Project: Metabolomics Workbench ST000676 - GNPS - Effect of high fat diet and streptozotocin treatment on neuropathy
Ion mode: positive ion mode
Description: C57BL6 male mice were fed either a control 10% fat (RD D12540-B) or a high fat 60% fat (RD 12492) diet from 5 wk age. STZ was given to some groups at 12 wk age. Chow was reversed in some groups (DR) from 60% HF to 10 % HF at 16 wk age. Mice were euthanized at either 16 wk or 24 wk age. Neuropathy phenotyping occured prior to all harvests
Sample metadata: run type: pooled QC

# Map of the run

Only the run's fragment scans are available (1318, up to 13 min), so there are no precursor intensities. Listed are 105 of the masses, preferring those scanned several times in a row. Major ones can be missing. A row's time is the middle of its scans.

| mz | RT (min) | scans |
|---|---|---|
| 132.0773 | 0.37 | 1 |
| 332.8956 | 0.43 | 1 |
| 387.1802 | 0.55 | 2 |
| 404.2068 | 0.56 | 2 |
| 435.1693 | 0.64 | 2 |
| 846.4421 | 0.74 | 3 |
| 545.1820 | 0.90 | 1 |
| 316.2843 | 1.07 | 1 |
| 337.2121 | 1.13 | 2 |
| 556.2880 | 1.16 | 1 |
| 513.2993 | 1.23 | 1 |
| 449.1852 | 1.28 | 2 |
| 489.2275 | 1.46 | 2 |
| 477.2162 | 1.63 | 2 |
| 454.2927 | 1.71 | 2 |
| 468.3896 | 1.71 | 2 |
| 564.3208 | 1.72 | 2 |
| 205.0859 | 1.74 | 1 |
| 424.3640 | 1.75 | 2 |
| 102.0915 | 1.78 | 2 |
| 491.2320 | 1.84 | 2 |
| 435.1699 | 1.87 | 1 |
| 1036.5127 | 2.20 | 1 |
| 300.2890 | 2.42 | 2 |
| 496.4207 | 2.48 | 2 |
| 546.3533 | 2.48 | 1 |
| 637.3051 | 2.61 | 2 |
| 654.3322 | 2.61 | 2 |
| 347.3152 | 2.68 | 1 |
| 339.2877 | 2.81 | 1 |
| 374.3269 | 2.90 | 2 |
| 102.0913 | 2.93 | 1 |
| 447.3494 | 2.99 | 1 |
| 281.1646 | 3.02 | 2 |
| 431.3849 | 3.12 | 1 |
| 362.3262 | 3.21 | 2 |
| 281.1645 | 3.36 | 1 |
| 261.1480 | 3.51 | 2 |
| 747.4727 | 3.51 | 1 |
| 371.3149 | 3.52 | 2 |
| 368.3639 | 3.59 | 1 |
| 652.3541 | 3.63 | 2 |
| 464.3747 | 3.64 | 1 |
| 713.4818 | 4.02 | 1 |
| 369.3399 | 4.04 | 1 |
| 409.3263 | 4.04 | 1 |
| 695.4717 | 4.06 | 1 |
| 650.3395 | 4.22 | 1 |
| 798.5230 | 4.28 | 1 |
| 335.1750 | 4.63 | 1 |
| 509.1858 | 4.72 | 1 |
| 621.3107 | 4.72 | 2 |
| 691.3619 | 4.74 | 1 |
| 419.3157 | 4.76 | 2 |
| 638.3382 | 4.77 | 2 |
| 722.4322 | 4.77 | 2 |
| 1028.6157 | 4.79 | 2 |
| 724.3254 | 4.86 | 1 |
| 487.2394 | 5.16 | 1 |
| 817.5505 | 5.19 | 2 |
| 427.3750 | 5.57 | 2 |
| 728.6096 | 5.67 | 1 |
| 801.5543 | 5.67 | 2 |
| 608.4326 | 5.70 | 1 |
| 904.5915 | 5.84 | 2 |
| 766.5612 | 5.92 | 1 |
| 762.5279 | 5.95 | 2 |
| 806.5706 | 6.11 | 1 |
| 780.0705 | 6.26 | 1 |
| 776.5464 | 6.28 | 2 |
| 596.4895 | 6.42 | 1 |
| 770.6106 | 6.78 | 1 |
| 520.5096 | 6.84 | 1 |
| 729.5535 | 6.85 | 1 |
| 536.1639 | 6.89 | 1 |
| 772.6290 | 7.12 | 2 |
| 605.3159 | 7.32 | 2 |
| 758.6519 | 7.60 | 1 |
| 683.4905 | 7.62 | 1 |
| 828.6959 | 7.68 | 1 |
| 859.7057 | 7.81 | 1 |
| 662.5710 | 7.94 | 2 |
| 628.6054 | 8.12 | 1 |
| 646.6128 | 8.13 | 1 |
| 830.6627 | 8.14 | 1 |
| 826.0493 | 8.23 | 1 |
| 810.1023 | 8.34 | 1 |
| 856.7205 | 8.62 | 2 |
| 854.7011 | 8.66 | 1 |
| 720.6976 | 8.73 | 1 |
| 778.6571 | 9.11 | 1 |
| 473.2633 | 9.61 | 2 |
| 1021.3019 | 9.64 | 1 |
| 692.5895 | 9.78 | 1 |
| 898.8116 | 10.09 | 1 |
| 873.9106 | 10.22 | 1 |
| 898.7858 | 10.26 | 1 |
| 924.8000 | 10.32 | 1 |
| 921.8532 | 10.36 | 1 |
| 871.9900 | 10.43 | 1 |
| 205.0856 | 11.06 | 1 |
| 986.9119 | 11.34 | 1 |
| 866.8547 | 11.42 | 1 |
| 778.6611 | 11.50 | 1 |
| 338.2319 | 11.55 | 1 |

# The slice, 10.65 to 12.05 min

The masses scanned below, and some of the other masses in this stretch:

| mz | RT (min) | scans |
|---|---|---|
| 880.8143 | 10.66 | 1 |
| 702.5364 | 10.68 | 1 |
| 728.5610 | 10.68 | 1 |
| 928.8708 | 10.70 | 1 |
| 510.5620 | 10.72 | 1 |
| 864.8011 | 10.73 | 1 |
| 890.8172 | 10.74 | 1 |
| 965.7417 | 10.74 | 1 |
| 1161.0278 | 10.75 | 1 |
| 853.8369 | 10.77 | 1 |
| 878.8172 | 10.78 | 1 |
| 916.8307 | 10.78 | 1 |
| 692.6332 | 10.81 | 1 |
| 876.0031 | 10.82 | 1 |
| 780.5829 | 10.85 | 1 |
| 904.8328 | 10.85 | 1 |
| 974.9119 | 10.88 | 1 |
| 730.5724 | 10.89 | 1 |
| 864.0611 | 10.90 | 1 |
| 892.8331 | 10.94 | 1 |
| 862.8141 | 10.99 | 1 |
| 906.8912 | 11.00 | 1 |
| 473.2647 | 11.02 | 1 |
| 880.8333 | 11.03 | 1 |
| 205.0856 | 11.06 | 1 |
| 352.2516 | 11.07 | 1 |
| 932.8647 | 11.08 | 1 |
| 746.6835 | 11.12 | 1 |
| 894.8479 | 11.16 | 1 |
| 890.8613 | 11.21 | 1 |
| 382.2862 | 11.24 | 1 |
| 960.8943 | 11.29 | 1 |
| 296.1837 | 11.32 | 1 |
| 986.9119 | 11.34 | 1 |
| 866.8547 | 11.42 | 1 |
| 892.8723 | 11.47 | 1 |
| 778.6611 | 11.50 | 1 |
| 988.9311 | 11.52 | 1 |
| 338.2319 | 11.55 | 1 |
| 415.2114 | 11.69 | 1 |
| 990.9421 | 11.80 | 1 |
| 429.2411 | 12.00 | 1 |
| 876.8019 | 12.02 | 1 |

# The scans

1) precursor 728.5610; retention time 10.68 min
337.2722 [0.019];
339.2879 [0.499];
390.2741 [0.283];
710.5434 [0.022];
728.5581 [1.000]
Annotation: Likely formula C41H78NO7P ([M+H]+, ion C41H79NO7P+). (p = 1.00).
Annotated peaks: m/z 339.2879 C21H39O3+; m/z 390.2741 C20H41NO4P+; m/z 710.5434 C41H77NO6P+ (loss of H2O); m/z 728.5581 C41H79NO7P+ precursor

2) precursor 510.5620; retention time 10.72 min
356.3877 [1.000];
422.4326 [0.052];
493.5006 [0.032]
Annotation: Candidate ion formulas, none certain: C34H72NO+ 0.40. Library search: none.

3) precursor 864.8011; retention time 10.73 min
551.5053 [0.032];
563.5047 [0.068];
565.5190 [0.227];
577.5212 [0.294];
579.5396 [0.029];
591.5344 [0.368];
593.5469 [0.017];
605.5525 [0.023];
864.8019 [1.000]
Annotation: triacylglycerol; TG 51:1; C54H102O6; [M+NH4]+.
Annotated peaks: m/z 551.5053 C35H67O4+; m/z 563.5047 C36H67O4+; m/z 565.5190 C36H69O4+; m/z 577.5212 C37H69O4+; m/z 591.5344 C38H71O4+; m/z 593.5469 C38H73O4+; m/z 605.5525 C39H73O4+; m/z 864.8019 C54H106NO6+ precursor

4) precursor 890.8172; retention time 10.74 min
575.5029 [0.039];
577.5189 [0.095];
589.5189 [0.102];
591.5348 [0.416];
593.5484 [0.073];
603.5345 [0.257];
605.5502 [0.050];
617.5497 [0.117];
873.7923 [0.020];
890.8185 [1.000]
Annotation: Lipid: TG 53:2 (C56H104O6, [M+NH4]+).
Annotated peaks: m/z 575.5029 C37H67O4+; m/z 577.5189 C37H69O4+; m/z 589.5189 C38H69O4+; m/z 591.5348 C38H71O4+; m/z 593.5484 C38H73O4+; m/z 603.5345 C39H71O4+; m/z 605.5502 C39H73O4+; m/z 617.5497 C40H73O4+; m/z 873.7923 C56H105O6+ (loss of NH3); m/z 890.8185 C56H108NO6+ precursor

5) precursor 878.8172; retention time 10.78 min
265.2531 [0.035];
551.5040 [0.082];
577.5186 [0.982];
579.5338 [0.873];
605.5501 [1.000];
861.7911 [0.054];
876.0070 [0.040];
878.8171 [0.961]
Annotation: [M+NH4]+ of TG 52:1, C55H104O6 (rule-based lipid annotation).
Annotated peaks: m/z 551.5040 C35H67O4+; m/z 577.5186 C37H69O4+; m/z 579.5338 C37H71O4+; m/z 605.5501 C39H73O4+; m/z 861.7911 C55H105O6+ (loss of NH3); m/z 878.8171 C55H108NO6+ precursor

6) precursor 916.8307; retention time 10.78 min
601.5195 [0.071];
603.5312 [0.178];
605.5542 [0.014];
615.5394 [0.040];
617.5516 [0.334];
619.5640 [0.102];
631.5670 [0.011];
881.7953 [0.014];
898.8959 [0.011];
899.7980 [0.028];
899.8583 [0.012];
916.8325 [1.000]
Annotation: Lipid: TG 55:3 (C58H106O6, [M+NH4]+).
Annotated peaks: m/z 601.5195 C39H69O4+; m/z 603.5312 C39H71O4+; m/z 617.5516 C40H73O4+; m/z 619.5640 C40H75O4+; m/z 881.7953 C58H105O5+ (loss of H2O + NH3); m/z 916.8325 C58H110NO6+ precursor

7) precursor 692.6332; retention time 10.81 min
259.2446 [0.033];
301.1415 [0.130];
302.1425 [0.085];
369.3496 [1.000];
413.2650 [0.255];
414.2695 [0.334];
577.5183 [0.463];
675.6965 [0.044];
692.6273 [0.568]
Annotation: The ion is best explained as C47H82NO2+.
Annotated peaks: m/z 369.3496 C27H45+; m/z 577.5183 C40H67NO+•; m/z 692.6273 C47H82NO2+ precursor

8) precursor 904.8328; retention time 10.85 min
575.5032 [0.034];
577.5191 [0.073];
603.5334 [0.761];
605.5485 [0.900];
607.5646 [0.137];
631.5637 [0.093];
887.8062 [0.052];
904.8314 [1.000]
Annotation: triacylglycerol; TG 54:2; C57H106O6; [M+NH4]+.
Annotated peaks: m/z 577.5191 C37H69O4+; m/z 603.5334 C39H71O4+; m/z 605.5485 C39H73O4+; m/z 607.5646 C39H75O4+; m/z 631.5637 C41H75O4+; m/z 887.8062 C57H107O6+ (loss of NH3); m/z 904.8314 C57H110NO6+ precursor

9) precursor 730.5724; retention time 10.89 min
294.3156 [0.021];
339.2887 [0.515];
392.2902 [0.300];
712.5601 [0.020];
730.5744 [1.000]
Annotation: The ion is C41H81NO7P+. (p = 1.00). Likely class: Glycerophospholipids.
Annotated peaks: m/z 294.3156 C20H40N+; m/z 339.2887 C21H39O3+; m/z 392.2902 C20H43NO4P+; m/z 730.5744 C41H81NO7P+ precursor

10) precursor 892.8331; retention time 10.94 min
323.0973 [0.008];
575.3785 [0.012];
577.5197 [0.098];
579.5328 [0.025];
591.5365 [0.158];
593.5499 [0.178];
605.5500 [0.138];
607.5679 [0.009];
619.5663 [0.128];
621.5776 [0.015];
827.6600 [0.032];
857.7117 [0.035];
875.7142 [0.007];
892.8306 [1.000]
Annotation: Level 3: TG 53:1 | C56H106O6 | [M+NH4]+.
Annotated peaks: m/z 577.5197 C37H69O4+; m/z 579.5328 C37H71O4+; m/z 591.5365 C38H71O4+; m/z 593.5499 C38H73O4+; m/z 605.5500 C39H73O4+; m/z 607.5679 C39H75O4+; m/z 619.5663 C40H75O4+; m/z 621.5776 C40H77O4+; m/z 892.8306 C56H110NO6+ precursor

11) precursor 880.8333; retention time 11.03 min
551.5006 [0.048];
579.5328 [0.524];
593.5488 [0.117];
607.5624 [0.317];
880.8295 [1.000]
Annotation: [M+NH4]+ of TG 52:0, C55H106O6 (rule-based lipid annotation).
Annotated peaks: m/z 551.5006 C35H67O4+; m/z 579.5328 C37H71O4+; m/z 593.5488 C38H73O4+; m/z 607.5624 C39H75O4+; m/z 880.8295 C55H110NO6+ precursor

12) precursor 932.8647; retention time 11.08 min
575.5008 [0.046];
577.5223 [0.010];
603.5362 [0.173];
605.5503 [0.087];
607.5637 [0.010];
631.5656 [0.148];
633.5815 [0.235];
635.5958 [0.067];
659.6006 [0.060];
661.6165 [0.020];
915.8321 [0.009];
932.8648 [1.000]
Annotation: The ion is C59H114NO6+. (p = 1.00). Likely class: Glycerolipids.
Annotated peaks: m/z 575.5008 C37H67O4+; m/z 603.5362 C39H71O4+; m/z 605.5503 C39H73O4+; m/z 607.5637 C39H75O4+; m/z 631.5656 C41H75O4+; m/z 633.5815 C41H77O4+; m/z 635.5958 C41H79O4+; m/z 932.8648 C59H114NO6+ precursor

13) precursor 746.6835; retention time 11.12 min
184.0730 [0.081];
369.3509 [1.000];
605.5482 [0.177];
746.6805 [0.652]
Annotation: cholesteryl ester; CE 24:4; C51H84O2; [M+NH4]+. Double-bond position and branching are not determined.
Annotated peaks: m/z 369.3509 C27H45+; m/z 605.5482 C42H71NO+•; m/z 746.6805 C51H88NO2+ precursor

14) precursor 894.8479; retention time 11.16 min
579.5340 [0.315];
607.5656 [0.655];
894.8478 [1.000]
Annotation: Lipid: TG 53:0 (C56H108O6, [M+NH4]+). Sum composition; the individual chains are not resolved.
Annotated peaks: m/z 579.5340 C37H71O4+; m/z 607.5656 C39H75O4+; m/z 894.8478 C56H112NO6+ precursor

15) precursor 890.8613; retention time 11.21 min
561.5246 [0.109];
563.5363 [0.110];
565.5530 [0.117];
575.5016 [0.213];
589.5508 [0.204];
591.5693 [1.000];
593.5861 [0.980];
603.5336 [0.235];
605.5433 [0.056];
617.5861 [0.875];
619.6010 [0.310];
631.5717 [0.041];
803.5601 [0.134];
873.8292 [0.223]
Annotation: Best ion formula, uncertain: C57H112NO5+.
Annotated peaks: m/z 561.5246 C37H69O3+; m/z 563.5363 C37H71O3+; m/z 565.5530 C37H73O3+; m/z 589.5508 C39H73O3+; m/z 591.5693 C39H75O3+; m/z 593.5861 C39H77O3+; m/z 617.5861 C41H77O3+; m/z 619.6010 C41H79O3+; m/z 873.8292 C57H109O5+ (loss of NH3)

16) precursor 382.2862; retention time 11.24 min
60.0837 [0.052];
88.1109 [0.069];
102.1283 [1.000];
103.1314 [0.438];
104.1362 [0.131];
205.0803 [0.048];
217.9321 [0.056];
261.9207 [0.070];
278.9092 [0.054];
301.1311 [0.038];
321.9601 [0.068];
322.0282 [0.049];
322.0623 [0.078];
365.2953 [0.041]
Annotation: Fragments with one fitting formula: 102.1283 C6H16N+, 88.1109 C5H14N+. No confident formula. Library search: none.

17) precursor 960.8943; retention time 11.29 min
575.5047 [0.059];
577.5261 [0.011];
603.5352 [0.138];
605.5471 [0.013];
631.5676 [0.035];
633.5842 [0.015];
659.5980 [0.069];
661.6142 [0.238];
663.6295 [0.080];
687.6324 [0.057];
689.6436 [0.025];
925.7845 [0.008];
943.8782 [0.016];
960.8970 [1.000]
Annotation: The ion is C61H118NO6+. (p = 1.00). Likely class: Glycerolipids.
Annotated peaks: m/z 575.5047 C37H67O4+; m/z 603.5352 C39H71O4+; m/z 605.5471 C39H73O4+; m/z 631.5676 C41H75O4+; m/z 633.5842 C41H77O4+; m/z 659.5980 C43H79O4+; m/z 661.6142 C43H81O4+; m/z 663.6295 C43H83O4+; m/z 689.6436 C45H85O4+; m/z 960.8970 C61H118NO6+ precursor

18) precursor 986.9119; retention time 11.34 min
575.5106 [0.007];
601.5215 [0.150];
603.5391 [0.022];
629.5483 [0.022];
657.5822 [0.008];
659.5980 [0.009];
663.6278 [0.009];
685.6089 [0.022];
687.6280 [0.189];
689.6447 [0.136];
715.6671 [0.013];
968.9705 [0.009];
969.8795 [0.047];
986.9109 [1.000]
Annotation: Level 3: TG 60:3 | C63H116O6 | [M+NH4]+. Sum composition; the individual chains are not resolved.
Annotated peaks: m/z 601.5215 C39H69O4+; m/z 629.5483 C41H73O4+; m/z 657.5822 C43H77O4+; m/z 659.5980 C43H79O4+; m/z 663.6278 C43H83O4+; m/z 685.6089 C45H81O4+; m/z 687.6280 C45H83O4+; m/z 689.6447 C45H85O4+; m/z 969.8795 C63H117O6+ (loss of NH3); m/z 986.9109 C63H120NO6+ precursor

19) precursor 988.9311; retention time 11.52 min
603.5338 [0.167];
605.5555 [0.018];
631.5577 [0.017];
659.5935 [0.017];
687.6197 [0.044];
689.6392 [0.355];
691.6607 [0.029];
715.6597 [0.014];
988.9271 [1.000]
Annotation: triacylglycerol; TG 60:2; C63H118O6; [M+NH4]+.
Annotated peaks: m/z 603.5338 C39H71O4+; m/z 659.5935 C43H79O4+; m/z 689.6392 C45H85O4+; m/z 691.6607 C45H87O4+; m/z 988.9271 C63H122NO6+ precursor

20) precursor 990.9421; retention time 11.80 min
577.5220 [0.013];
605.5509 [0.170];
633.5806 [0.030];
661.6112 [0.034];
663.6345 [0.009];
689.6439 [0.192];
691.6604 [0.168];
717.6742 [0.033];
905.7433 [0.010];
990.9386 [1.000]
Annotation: Level 3: TG 60:1 | C63H120O6 | [M+NH4]+.
Annotated peaks: m/z 605.5509 C39H73O4+; m/z 633.5806 C41H77O4+; m/z 661.6112 C43H81O4+; m/z 689.6439 C45H85O4+; m/z 691.6604 C45H87O4+; m/z 717.6742 C47H89O4+; m/z 990.9386 C63H124NO6+ precursor

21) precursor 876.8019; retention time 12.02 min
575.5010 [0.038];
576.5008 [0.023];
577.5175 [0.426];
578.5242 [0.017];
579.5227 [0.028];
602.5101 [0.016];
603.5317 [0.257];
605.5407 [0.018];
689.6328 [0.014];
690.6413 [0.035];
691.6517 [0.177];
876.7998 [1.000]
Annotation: Level 3: TG 52:2 | C55H102O6 | [M+NH4]+.
Annotated peaks: m/z 575.5010 C37H67O4+; m/z 576.5008 C36H66NO4+; m/z 577.5175 C37H69O4+; m/z 603.5317 C39H71O4+; m/z 690.6413 C44H84NO4+; m/z 876.7998 C55H106NO6+ precursor

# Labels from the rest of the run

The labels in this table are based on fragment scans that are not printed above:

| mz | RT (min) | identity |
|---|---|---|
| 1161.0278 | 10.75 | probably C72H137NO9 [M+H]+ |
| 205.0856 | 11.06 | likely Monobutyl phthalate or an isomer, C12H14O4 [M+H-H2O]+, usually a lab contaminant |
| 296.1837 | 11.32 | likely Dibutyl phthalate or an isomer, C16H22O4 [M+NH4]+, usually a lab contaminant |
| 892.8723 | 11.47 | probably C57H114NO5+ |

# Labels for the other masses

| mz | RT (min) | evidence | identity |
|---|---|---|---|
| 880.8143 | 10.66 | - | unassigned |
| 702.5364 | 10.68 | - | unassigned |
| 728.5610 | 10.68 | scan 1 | probably C41H78NO7P [M+H]+ |
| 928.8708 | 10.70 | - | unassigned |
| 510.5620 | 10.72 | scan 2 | unassigned |
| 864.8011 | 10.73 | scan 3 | TG 51:1, C54H102O6 [M+NH4]+ |
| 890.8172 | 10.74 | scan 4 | TG 53:2, C56H104O6 [M+NH4]+ |
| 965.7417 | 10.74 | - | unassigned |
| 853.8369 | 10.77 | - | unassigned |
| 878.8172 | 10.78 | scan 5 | TG 52:1, C55H104O6 [M+NH4]+ |
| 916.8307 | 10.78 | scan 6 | TG 55:3, C58H106O6 [M+NH4]+ |
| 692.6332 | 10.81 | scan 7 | C47H82NO2+ |
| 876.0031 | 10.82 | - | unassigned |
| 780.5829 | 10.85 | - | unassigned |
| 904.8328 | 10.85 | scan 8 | TG 54:2, C57H106O6 [M+NH4]+ |
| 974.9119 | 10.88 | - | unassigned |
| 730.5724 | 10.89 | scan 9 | C41H81NO7P+ |
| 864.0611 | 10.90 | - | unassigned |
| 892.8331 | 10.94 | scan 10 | TG 53:1, C56H106O6 [M+NH4]+ |
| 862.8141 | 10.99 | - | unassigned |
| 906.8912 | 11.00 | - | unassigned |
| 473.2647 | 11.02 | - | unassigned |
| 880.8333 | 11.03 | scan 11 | TG 52:0, C55H106O6 [M+NH4]+ |
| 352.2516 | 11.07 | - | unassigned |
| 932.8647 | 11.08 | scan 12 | C59H114NO6+ |
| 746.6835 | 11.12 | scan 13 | CE 24:4, C51H84O2 [M+NH4]+ |
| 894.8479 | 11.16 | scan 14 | TG 53:0, C56H108O6 [M+NH4]+ |
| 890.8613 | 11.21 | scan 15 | tentatively C57H112NO5+ |
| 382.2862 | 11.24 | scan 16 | unassigned |
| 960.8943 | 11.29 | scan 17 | C61H118NO6+ |
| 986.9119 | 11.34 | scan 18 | TG 60:3, C63H116O6 [M+NH4]+ |
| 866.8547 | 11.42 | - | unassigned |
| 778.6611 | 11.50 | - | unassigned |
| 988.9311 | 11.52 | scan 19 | TG 60:2, C63H118O6 [M+NH4]+ |
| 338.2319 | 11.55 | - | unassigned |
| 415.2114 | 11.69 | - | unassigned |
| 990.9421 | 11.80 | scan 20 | TG 60:1, C63H120O6 [M+NH4]+ |
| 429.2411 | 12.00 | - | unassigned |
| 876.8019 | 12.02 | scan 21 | TG 52:2, C55H102O6 [M+NH4]+ |